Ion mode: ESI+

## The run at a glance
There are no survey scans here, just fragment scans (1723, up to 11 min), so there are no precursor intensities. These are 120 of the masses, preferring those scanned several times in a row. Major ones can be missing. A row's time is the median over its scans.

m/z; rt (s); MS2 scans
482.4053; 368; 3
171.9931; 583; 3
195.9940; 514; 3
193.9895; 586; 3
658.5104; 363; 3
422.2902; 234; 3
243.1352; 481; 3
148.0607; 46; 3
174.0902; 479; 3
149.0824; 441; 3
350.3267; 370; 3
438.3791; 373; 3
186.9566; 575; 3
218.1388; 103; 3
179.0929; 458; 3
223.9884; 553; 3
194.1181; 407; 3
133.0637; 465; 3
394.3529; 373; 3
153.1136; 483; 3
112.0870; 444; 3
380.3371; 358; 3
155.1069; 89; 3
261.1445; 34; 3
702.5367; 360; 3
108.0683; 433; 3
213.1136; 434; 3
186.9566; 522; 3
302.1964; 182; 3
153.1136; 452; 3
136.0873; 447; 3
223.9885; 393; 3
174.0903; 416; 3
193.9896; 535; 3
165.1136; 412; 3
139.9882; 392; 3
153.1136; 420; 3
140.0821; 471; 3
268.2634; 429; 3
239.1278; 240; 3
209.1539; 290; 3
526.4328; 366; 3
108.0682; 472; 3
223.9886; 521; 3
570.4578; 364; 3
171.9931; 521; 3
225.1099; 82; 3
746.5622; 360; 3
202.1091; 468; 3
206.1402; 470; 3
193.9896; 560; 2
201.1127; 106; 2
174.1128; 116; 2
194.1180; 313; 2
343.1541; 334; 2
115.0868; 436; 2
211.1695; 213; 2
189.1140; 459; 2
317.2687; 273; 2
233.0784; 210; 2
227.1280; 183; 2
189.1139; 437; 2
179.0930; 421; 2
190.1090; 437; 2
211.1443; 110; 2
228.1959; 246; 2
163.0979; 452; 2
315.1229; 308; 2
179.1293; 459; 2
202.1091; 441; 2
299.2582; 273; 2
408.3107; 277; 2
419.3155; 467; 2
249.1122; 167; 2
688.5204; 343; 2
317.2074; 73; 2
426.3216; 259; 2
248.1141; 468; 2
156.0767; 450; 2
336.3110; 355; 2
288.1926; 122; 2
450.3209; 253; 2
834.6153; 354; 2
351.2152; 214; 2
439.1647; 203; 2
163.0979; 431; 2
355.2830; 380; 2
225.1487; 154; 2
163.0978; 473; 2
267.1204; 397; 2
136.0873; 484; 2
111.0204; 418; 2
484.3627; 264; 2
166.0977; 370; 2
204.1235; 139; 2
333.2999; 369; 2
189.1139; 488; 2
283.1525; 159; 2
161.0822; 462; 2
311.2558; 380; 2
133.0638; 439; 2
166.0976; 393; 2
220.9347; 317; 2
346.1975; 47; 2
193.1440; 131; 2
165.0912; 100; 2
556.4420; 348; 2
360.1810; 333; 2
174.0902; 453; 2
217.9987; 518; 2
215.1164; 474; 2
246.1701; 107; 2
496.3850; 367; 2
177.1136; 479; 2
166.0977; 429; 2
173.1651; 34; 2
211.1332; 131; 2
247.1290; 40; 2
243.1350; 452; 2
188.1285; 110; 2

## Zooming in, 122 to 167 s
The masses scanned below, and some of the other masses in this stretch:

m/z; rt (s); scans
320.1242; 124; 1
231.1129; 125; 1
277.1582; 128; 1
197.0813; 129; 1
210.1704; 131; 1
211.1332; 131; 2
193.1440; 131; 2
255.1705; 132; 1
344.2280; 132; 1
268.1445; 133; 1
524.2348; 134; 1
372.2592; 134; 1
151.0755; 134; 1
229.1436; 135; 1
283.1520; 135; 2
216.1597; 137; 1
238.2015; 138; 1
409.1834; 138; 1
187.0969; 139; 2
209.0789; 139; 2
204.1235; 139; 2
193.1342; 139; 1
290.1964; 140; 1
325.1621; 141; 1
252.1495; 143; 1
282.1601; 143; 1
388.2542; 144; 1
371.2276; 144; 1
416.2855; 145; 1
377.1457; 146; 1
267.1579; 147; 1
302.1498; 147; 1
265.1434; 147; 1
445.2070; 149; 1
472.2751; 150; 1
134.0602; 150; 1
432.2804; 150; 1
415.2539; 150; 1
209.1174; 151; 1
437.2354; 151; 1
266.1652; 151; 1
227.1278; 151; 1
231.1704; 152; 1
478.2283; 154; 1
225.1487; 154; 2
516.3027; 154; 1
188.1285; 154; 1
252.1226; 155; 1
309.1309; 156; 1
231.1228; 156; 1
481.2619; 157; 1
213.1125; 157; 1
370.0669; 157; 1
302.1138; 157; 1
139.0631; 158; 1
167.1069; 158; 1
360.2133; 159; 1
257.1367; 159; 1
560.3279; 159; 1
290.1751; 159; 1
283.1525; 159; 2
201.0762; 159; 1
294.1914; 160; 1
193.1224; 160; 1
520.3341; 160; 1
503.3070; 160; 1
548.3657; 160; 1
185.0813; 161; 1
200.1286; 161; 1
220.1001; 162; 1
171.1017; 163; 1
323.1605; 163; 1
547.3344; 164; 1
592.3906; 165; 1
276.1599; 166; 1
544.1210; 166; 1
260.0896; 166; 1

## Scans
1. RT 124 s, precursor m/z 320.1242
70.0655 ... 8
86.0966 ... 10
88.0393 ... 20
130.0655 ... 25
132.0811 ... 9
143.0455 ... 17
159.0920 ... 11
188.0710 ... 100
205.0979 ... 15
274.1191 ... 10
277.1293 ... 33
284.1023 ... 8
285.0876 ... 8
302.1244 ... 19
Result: Tentatively aspartyltryptophan, NC(CC(=O)O)C(=O)NC(Cc1c[nH]c2ccccc12)C(=O)O or a related isomer (C15H17N3O5, [M+H]+). Likely class: Carboxylic acids and derivatives.
Assigned peaks:
70.0655: C4H8N+
86.0966: C5H12N+
88.0393: C3H6NO2+
130.0655: C9H8N+
132.0811: C9H10N+
143.0455: C5H7N2O3+
159.0920: C10H11N2+
188.0710: C11H10NO2+
205.0979: C11H13N2O2+
274.1191: C14H16N3O3+
285.0876: C15H13N2O4+

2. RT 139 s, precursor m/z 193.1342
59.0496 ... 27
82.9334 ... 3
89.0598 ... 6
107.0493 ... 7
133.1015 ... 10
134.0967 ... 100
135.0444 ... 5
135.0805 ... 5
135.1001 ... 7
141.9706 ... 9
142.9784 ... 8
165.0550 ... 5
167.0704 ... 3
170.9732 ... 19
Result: C11H17N2O+; most likely C11H16N2O as [M+H]+. No structure assigned.
Assigned peaks:
59.0496: C3H7O+
107.0493: C7H7O+
133.1015: C10H13+
134.0967: C9H12N+
135.0805: C9H11O+

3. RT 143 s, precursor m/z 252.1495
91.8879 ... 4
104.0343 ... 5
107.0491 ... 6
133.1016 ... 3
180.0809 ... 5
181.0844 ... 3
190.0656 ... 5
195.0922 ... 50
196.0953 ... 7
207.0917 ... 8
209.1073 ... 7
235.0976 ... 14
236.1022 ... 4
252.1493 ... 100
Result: C16H18N3+; most likely C16H17N3 as [M+H]+. No structure assigned.
Possible structures for C16H17N3 [M+H]+ (probability):
43% N-demethylmirtazapine, c1ccc2c(c1)Cc1cccnc1N1CCNCC21
12% Cc1cc2c3ccccc3nc-2c2n1C(C)NCC2
45% not listed
Assigned peaks:
133.1016: C10H13+
180.0809: C13H10N+
195.0922: C13H11N2+
207.0917: C14H11N2+
209.1073: C14H13N2+
252.1493: precursor

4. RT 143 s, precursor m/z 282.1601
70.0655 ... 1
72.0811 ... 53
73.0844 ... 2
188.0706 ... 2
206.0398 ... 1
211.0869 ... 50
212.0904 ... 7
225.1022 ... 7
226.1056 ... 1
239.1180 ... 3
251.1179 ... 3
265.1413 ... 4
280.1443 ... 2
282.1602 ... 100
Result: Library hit: 8-Hydroxy Mirtazapine; C17H19N3O; [M+H]+; c1cccc2c1C1CN(C)CCN1c1ncc(O)cc1C2.
Assigned peaks:
70.0655: C4H8N+
72.0811: C4H10N+
211.0869: C13H11N2O+
225.1022: C14H13N2O+
239.1180: C15H15N2O+
251.1179: C16H15N2O+
282.1602: precursor

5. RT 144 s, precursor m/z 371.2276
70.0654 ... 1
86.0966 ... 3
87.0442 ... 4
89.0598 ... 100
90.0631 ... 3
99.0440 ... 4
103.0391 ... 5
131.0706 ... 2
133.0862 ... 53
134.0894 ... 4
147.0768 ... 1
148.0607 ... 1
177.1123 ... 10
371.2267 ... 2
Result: C16H34O9, seen as [M+H]+; assigned to Octaethylene glycol, OCCOCCOCCOCCOCCOCCOCCOCCO. Likely class: Organooxygen compounds.
Possible structures for C16H34O9 [M+H]+ (probability):
91% Octaethylene glycol, OCCOCCOCCOCCOCCOCCOCCOCCO
9% not listed
Assigned peaks:
89.0598: C4H9O2+ from *CCOCCO
103.0391: C4H7O3+
133.0862: C6H13O3+ from *CCOCCOCCO
177.1123: C8H17O4+ from *CCOCCOCCOCCO
371.2267: precursor

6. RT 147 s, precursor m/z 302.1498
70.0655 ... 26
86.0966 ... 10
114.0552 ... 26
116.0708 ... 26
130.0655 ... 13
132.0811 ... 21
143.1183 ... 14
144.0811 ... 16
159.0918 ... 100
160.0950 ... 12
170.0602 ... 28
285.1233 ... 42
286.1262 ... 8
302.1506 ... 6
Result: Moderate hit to trp-pro, NC(Cc1c[nH]c2ccccc12)C(=O)N1CCCC1C(=O)O; C16H19N3O3 as [M+H]+. The formula is firmer than the structure. Class: Organic acids and derivatives / Carboxylic acids and derivatives.
Assigned peaks:
132.0811: C9H10N+
144.0811: C10H10N+
159.0918: C10H11N2+
170.0602: C11H8NO+
285.1233: C16H17N2O3+
302.1506: precursor

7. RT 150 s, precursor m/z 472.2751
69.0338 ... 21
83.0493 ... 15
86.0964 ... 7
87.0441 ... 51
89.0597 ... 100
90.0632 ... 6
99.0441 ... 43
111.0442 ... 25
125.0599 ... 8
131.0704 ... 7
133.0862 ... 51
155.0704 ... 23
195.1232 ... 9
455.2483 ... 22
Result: Ion formula C20H42NO11+; adduct and structure open.
Assigned peaks:
69.0338: C4H5O+
83.0493: C5H7O+
87.0441: C4H7O2+
89.0597: C4H9O2+
99.0441: C5H7O2+
111.0442: C6H7O2+
125.0599: C7H9O2+
131.0704: C6H11O3+
133.0862: C6H13O3+
155.0704: C8H11O3+
195.1232: C8H19O5+
455.2483: C20H39O11+

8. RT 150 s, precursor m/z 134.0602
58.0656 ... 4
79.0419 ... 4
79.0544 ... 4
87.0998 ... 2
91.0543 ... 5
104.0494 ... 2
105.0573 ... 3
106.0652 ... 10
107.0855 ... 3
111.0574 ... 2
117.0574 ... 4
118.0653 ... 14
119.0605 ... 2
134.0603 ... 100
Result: C8H8NO+; most likely C8H7NO as [M+H]+. No structure assigned.

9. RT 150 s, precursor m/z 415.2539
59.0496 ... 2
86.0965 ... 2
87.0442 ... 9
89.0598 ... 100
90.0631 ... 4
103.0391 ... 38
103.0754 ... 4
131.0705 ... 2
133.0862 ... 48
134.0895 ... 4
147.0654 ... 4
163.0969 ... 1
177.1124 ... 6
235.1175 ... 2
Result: [M+H]+ of C18H38O10, probably Nonaethylene glycol, OCCOCCOCCOCCOCCOCCOCCOCCOCCO. Likely class: Organooxygen compounds.
Possible structures for C18H38O10 [M+H]+ (probability):
81% Nonaethylene glycol, OCCOCCOCCOCCOCCOCCOCCOCCOCCO
19% not listed
Assigned peaks:
87.0442: C4H7O2+
89.0598: C4H9O2+ from *CCOCCO
103.0391: C4H7O3+
103.0754: C5H11O2+
133.0862: C6H13O3+ from *CCOCCOCCO
147.0654: C6H11O4+
177.1124: C8H17O4+ from *CCOCCOCCOCCO

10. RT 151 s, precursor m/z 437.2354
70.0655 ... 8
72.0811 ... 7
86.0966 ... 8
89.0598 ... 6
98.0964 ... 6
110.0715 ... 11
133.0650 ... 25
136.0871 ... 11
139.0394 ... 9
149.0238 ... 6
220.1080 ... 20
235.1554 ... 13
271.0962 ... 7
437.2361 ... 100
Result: Appears at about the same time as scan 9, and together they fit one molecule, C18H38O10, as [M+H]+ there and [M+Na]+ here. Going by this scan only: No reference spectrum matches. Tentative formulas, best first: C16H33N6O8+, score 0.17. Small ions: 139.0394 C7H7O3+, 136.0871 C7H10N3+, 110.0715 C5H8N3+, 98.0964 C6H12N+, 89.0598 C4H9O2+, 86.0966 C5H12N+, 72.0811 C4H10N+, 70.0655 C4H8N+.

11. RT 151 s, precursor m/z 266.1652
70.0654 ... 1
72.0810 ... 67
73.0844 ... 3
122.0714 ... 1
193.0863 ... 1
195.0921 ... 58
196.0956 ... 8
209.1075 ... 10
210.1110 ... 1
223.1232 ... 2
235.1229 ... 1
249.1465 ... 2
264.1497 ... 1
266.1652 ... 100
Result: [M+H]+ of Mirtazapine (C17H19N3); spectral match. CN1CCN2c3ncccc3Cc3ccccc3C2C1. Belongs to Organoheterocyclic compounds / Piperazinoazepines.
Assigned peaks:
70.0654: C4H8N+
72.0810: C4H10N+
195.0921: C13H11N2+
209.1075: C14H13N2+
223.1232: C15H15N2+
235.1229: C16H15N2+
266.1652: precursor

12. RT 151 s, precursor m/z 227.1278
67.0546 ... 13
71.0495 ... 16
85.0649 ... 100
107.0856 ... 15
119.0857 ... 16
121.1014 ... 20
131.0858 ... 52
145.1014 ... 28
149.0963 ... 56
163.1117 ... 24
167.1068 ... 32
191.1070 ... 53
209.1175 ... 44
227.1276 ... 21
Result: Level 3: C12H18O4 | [M+H]+ | 12-hydroxyjasmonic acid or isomer | O=C(O)CC1CCC(=O)C1CC=CCCO. Belongs to Lipids and lipid-like molecules > Fatty Acyls.
Assigned peaks:
67.0546: C5H7+
71.0495: C4H7O+
85.0649: C5H9O+
119.0857: C9H11+
131.0858: C10H11+
145.1014: C11H13+
149.0963: C10H13O+
163.1117: C11H15O+
167.1068: C10H15O2+
191.1070: C12H15O2+
209.1175: C12H17O3+
227.1276: precursor

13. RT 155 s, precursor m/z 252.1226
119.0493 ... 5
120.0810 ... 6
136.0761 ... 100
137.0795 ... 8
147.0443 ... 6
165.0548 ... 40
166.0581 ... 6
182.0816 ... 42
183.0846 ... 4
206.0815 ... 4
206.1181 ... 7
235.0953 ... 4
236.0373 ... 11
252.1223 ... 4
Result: Formula C13H17NO4, ion [M+H]+. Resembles Tyr-C4:0 (CCCC(=O)NC(Cc1ccc(O)cc1)C(=O)O) but not peak for peak; possibly an isomer.
Assigned peaks:
119.0493: C8H7O+
120.0810: C8H10N+
136.0761: C8H10NO+
147.0443: C9H7O2+
165.0548: C9H9O3+
182.0816: C9H12NO3+
206.1181: C12H16NO2+
252.1223: precursor

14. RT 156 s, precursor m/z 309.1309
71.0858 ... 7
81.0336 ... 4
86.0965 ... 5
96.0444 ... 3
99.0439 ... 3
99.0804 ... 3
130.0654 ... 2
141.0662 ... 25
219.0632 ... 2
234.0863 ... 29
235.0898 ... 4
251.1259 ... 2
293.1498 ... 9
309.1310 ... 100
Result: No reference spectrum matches. No formula scored well. Small ions: 141.0662 C6H9N2O2+, 130.0654 C9H8N+, 99.0804 C6H11O+, 99.0439 C5H7O2+, 96.0444 C5H6NO+, 86.0965 C5H12N+, 81.0336 C5H5O+, 71.0858 C5H11+.

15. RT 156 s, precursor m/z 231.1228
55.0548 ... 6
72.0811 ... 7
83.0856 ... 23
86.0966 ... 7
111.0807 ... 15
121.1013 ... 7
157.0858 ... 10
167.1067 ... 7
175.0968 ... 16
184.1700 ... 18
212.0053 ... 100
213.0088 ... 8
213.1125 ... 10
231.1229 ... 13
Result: Ion formula C11H19O5+; adduct and structure open. A better scan would help confirm this. Some main peaks are unassigned, so the spectrum may be mixed.

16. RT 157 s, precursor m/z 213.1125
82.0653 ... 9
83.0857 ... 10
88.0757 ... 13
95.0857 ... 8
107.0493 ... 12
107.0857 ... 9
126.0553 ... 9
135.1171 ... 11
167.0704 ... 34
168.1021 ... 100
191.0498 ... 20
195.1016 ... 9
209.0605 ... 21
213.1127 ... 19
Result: C11H17O4+; most likely C11H16O4 as [M+H]+. No structure assigned. Some main peaks are unassigned, so the spectrum may be mixed.

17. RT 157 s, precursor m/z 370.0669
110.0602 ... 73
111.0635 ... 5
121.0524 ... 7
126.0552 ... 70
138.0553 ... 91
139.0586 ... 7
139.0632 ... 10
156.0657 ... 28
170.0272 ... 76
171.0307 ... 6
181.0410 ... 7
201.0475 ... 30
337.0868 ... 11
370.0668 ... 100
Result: C15H14F2N3O4S+; most likely C15H13F2N3O4S as [M+H]+. No structure assigned. Likely class: Benzimidazoles.
Assigned peaks:
110.0602: C6H8NO+
126.0552: C6H8NO2+
181.0410: C8H6FN2O2+
337.0868: C15H13F2N3O4+•
370.0668: precursor

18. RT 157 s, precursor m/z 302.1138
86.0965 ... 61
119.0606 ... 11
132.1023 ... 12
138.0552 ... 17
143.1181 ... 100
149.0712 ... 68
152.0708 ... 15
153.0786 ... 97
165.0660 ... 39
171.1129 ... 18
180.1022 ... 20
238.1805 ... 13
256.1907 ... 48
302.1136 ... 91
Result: Best ion formula, uncertain: C15H16N3O4+. The call may need more than this one scan.

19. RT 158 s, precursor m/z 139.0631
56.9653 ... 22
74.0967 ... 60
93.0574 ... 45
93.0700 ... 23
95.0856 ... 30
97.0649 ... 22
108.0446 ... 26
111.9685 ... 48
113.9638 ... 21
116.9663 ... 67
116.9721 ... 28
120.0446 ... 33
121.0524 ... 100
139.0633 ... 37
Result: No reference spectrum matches. No formula scored well. Mass differences fit H2O to 121.0524, CH2O2 to 93.0574. Small ions: 108.0446 C6H6NO+, 97.0649 C6H9O+, 93.0700 C7H9+, 74.0967 C4H12N+.

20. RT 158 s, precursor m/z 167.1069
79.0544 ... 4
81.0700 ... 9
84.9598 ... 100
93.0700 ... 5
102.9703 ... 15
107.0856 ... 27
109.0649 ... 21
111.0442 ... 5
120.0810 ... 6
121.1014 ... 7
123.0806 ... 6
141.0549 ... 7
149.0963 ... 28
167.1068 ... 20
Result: Ion formula C10H15O2+; adduct and structure open. Possibly formed in the source.

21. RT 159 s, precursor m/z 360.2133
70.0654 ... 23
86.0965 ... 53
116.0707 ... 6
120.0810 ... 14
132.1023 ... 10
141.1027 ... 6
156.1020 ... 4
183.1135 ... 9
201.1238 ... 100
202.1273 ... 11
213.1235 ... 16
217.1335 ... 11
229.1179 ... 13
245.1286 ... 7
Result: Tentatively Asp-Ile-Ile, CCC(C)C(NC(=O)C(NC(=O)C(N)CC(=O)O)C(C)CC)C(=O)O or a related isomer (C16H29N3O6, [M+H]+).
Assigned peaks:
70.0654: C4H8N+
86.0965: C5H12N+
116.0707: C5H10NO2+
120.0810: C8H10N+
132.1023: C6H14NO2+
141.1027: C7H13N2O+
156.1020: C8H14NO2+
183.1135: C9H15N2O2+
201.1238: C9H17N2O3+
213.1235: C10H17N2O3+
217.1335: C13H17N2O+
229.1179: C10H17N2O4+
245.1286: C14H17N2O2+

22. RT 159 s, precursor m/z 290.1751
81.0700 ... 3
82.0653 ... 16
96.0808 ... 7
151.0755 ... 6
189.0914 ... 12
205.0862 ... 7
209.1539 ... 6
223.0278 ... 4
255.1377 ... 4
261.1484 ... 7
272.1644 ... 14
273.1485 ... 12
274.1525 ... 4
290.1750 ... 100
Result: C17H23NO3, [M+H]+: C1CNCCC1CC1Cc2cc(OC)c(OC)cc2C1=O or an isomer (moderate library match). Belongs to Benzenoids / Indanes.
Assigned peaks:
82.0653: C5H8N+
96.0808: C6H10N+
151.0755: C9H11O2+
189.0914: C12H13O2+
205.0862: C12H13O3+
255.1377: C17H19O2+
261.1484: C16H21O3+
272.1644: C17H22NO2+
273.1485: C17H21O3+
290.1750: precursor

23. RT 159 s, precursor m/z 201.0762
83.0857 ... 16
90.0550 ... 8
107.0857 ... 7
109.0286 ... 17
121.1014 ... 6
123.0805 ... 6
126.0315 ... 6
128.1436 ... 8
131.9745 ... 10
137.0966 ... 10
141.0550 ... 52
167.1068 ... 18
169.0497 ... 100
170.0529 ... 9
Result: Best ion formula, uncertain: C9H13O5+.
Assigned peaks:
83.0857: C6H11+
109.0286: C6H5O2+
123.0805: C8H11O+
141.0550: C7H9O3+
169.0497: C8H9O4+

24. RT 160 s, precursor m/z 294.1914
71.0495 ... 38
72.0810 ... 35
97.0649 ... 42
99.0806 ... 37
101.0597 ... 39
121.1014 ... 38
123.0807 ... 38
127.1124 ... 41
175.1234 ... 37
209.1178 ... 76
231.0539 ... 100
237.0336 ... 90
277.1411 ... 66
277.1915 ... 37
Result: Best ion formula, uncertain: C13H28NO6+. A better scan would help confirm this.
Assigned peaks:
71.0495: C4H7O+
97.0649: C6H9O+
99.0806: C6H11O+
101.0597: C5H9O2+
121.1014: C9H13+
123.0807: C8H11O+
127.1124: C8H15O+
209.1178: C12H17O3+

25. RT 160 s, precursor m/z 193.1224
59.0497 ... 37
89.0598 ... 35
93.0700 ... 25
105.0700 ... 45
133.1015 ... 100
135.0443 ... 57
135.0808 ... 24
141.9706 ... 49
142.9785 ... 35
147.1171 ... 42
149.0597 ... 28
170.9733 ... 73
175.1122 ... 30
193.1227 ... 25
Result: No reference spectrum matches. No formula scored well. Mass differences fit H2O to 175.1122, CH2O2 to 147.1171, C2H4O2 to 133.1015. Small ions: 147.1171 C11H15+, 135.0808 C9H11O+, 133.1015 C10H13+, 105.0700 C8H9+, 93.0700 C7H9+, 89.0598 C4H9O2+, 59.0497 C3H7O+.

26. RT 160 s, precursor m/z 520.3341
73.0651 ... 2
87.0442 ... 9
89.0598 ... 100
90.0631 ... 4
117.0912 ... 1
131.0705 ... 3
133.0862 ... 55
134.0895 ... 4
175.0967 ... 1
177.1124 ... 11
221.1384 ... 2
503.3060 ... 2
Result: [M+NH4]+, C22H46O12, OCCOCCOCCOCCOCCOCCOCCOCCOCCOCCOCCO, undecaethylene glycol [level 2] A positional isomer or stereoisomer could give the same spectrum. Belongs to Organic oxygen compounds > Organooxygen compounds.
Assigned peaks:
73.0651: C4H9O+
87.0442: C4H7O2+
89.0598: C4H9O2+ from *CCOCCO
131.0705: C6H11O3+
133.0862: C6H13O3+ from *CCOCCOCCO
175.0967: C8H15O4+
177.1124: C8H17O4+ from *CCOCCOCCOCCO
221.1384: C10H21O5+ from *CCOCCOCCOCCOCCO
503.3060: C22H47O12+

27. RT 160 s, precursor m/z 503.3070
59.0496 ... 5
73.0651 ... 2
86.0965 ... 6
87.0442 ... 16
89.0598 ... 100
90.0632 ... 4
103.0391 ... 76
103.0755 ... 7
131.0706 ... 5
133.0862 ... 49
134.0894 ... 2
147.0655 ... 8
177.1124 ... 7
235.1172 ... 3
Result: Elutes with scan 26, and together they fit one molecule, C22H46O12, as [M+NH4]+ there and [M+H]+ here. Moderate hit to undecaethylene glycol, C(CO)OCCOCCOCCOCCOCCOCCOCCOCCOCCOCCO; C22H46O12 as [M+H]+. The formula is firmer than the structure. Belongs to Organooxygen compounds.
Assigned peaks:
87.0442: C4H7O2+
89.0598: C4H9O2+
131.0706: C6H11O3+
133.0862: C6H13O3+
177.1124: C8H17O4+

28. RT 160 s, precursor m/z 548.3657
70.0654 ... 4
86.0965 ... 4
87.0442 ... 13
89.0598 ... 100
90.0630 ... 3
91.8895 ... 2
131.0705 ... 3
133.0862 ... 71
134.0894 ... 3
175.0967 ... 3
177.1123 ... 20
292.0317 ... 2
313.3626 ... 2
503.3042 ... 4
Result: C24H54NO12+; most likely C24H50O12 as [M+NH4]+. No structure assigned. Likely class: Organooxygen compounds.
Possible structures for C24H50O12 [M+NH4]+ (probability):
13% CCOCCOCCOCCOCCOCCOCCOCCOCCOCCOCCOCCO (in silico)
87% not listed
Assigned peaks:
87.0442: C4H7O2+
89.0598: C4H9O2+
133.0862: C6H13O3+
177.1123: C8H17O4+

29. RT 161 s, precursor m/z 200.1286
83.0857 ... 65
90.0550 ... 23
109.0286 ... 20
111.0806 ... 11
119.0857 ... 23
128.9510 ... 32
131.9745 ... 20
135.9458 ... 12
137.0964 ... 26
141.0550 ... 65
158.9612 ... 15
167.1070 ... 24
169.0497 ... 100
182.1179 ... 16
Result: Ion formula C10H18NO3+; adduct and structure open.
Assigned peaks:
83.0857: C6H11+
109.0286: C6H5O2+
111.0806: C7H11O+
119.0857: C9H11+
137.0964: C9H13O+
141.0550: C7H9O3+
182.1179: C10H16NO2+

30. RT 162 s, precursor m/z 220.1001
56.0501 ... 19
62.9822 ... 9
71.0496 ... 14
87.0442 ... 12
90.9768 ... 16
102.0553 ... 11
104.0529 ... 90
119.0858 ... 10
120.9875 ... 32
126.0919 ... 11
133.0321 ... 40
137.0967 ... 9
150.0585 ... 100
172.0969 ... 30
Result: [M+H]+ of C9H17NO3S. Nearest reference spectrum Met-C4:0, CCCC(=O)NC(CCSC)C(=O)O; the fit is partial, so an isomer is as likely.
Assigned peaks:
56.0501: C3H6N+
71.0496: C4H7O+
102.0553: C4H8NO2+
104.0529: C4H10NS+
126.0919: C7H12NO+
133.0321: C5H9O2S+
150.0585: C5H12NO2S+
172.0969: C8H14NO3+

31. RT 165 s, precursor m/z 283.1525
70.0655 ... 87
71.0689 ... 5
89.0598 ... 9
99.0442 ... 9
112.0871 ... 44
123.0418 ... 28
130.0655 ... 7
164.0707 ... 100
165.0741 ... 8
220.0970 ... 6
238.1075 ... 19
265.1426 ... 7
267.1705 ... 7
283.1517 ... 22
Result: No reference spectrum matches. No formula scored well. Small ions: 130.0655 C9H8N+, 112.0871 C5H10N3+, 99.0442 C5H7O2+, 89.0598 C4H9O2+, 70.0655 C4H8N+.

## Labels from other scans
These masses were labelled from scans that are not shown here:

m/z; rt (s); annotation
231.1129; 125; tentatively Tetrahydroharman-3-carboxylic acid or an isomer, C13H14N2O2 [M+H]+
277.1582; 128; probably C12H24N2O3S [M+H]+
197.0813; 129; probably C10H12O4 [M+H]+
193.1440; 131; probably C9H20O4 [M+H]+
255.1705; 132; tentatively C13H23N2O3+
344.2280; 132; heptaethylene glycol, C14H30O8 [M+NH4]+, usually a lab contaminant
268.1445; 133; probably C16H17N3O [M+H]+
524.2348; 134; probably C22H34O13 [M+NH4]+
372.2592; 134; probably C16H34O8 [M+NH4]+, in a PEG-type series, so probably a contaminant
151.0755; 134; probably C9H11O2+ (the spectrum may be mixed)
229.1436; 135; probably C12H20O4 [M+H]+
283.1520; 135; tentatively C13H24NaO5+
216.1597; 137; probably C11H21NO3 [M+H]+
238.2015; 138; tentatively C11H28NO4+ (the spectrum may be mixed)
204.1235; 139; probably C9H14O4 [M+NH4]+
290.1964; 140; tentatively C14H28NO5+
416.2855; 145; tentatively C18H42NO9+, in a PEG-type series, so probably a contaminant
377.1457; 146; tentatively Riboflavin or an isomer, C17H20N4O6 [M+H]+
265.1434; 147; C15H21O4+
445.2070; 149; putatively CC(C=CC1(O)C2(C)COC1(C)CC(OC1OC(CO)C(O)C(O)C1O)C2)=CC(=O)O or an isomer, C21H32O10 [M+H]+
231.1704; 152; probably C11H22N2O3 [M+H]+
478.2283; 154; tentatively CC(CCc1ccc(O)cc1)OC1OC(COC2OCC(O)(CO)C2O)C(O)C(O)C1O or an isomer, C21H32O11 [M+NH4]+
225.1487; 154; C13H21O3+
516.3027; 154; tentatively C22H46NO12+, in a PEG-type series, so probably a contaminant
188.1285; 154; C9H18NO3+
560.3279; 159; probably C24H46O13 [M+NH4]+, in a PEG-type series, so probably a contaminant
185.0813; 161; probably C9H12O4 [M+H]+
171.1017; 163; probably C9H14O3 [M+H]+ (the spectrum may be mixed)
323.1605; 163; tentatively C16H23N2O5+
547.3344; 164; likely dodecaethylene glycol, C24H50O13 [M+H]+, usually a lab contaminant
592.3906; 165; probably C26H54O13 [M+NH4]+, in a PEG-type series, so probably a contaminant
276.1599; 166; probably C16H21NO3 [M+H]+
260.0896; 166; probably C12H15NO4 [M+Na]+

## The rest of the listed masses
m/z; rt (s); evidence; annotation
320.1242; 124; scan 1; tentatively aspartyltryptophan or an isomer, C15H17N3O5 [M+H]+
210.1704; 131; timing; probably [M+NH4]+ of the molecule that gives 193.1440 (C9H20O4)
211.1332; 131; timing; probably [M+H-H2O]+ of the molecule that gives 229.1436 (C12H20O4)
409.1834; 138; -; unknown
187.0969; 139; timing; probably [M+H]+ of the molecule that gives 204.1235 (C9H14O4)
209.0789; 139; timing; probably [M+Na]+ of the molecule that gives 204.1235 (C9H14O4)
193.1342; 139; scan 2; probably C11H16N2O [M+H]+
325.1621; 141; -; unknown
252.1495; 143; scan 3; probably C16H17N3 [M+H]+
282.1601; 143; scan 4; putatively 8-Hydroxy Mirtazapine, C17H19N3O [M+H]+
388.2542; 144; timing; probably [M+NH4]+ of the molecule that gives 371.2276 (Octaethylene glycol), usually a lab contaminant
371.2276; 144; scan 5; Octaethylene glycol, C16H34O9 [M+H]+, usually a lab contaminant
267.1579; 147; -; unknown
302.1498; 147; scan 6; tentatively trp-pro or an isomer, C16H19N3O3 [M+H]+
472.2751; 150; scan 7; C20H42NO11+, in a PEG-type series, so probably a contaminant
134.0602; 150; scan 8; probably C8H7NO [M+H]+
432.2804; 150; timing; probably [M+NH4]+ of the molecule that gives 415.2539 (likely Nonaethylene glycol), usually a lab contaminant
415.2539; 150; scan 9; likely Nonaethylene glycol, C18H38O10 [M+H]+, usually a lab contaminant
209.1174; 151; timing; probably [M+H-H2O]+ of the molecule that gives 227.1278 (tentatively 12-hydroxyjasmonic acid or an isomer)
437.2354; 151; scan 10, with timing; probably [M+Na]+ of the molecule that gives 415.2539 (likely Nonaethylene glycol), usually a lab contaminant
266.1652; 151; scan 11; putatively Mirtazapine, C17H19N3 [M+H]+
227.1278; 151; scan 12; tentatively 12-hydroxyjasmonic acid or an isomer, C12H18O4 [M+H]+
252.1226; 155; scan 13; tentatively Tyr-C4:0 or an isomer, C13H17NO4 [M+H]+
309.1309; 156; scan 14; unknown
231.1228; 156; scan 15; probably C11H19O5+ (the spectrum may be mixed)
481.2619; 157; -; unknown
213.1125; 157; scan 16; probably C11H16O4 [M+H]+ (the spectrum may be mixed)
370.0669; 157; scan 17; probably C15H13F2N3O4S [M+H]+
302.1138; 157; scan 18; tentatively C15H16N3O4+
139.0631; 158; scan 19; unknown
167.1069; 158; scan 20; probably C10H15O2+
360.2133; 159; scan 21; tentatively Asp-Ile-Ile or an isomer, C16H29N3O6 [M+H]+
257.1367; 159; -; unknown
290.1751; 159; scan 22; tentatively COc1cc2c(cc1OC)C(=O)C(CC1CCNCC1)C2 or an isomer, C17H23NO3 [M+H]+
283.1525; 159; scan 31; unknown
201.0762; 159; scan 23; tentatively C9H13O5+
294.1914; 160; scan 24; tentatively C13H28NO6+
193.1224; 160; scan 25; unknown
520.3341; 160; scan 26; putatively undecaethylene glycol, C22H46O12 [M+NH4]+, usually a lab contaminant
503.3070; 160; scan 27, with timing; probably [M+H]+ of the molecule that gives 520.3341 (putatively undecaethylene glycol), usually a lab contaminant
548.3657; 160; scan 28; probably C24H50O12 [M+NH4]+, in a PEG-type series, so probably a contaminant
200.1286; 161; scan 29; C10H18NO3+
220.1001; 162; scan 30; tentatively Met-C4:0 or an isomer, C9H17NO3S [M+H]+
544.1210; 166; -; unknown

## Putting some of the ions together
- At 131 s, 2 masses probably come from one molecule, C9H20O4: 193.1440 [M+H]+ and 210.1704 [M+NH4]+.
- At 135 s, 2 masses probably come from one molecule, C12H20O4: 229.1436 [M+H]+ and 211.1332 [M+H-H2O]+.
- At 139 s, 3 masses probably come from one molecule, C9H14O4: 204.1235 [M+NH4]+, 187.0969 [M+H]+ and 209.0789 [M+Na]+.
- At 144 s, 2 masses probably come from one molecule, Octaethylene glycol (C16H34O9), usually a lab contaminant: 371.2276 [M+H]+ and 388.2542 [M+NH4]+.
- At 150 s, 3 masses probably come from one molecule, likely Nonaethylene glycol (C18H38O10), usually a lab contaminant: 415.2539 [M+H]+, 437.2354 [M+Na]+ and 432.2804 [M+NH4]+.
- At 151 s, 2 masses probably come from one molecule, tentatively 12-hydroxyjasmonic acid or an isomer (C12H18O4): 227.1278 [M+H]+ and 209.1174 [M+H-H2O]+.
- At 160 s, 2 masses probably come from one molecule, putatively undecaethylene glycol (C22H46O12), usually a lab contaminant: 520.3341 [M+NH4]+ and 503.3070 [M+H]+.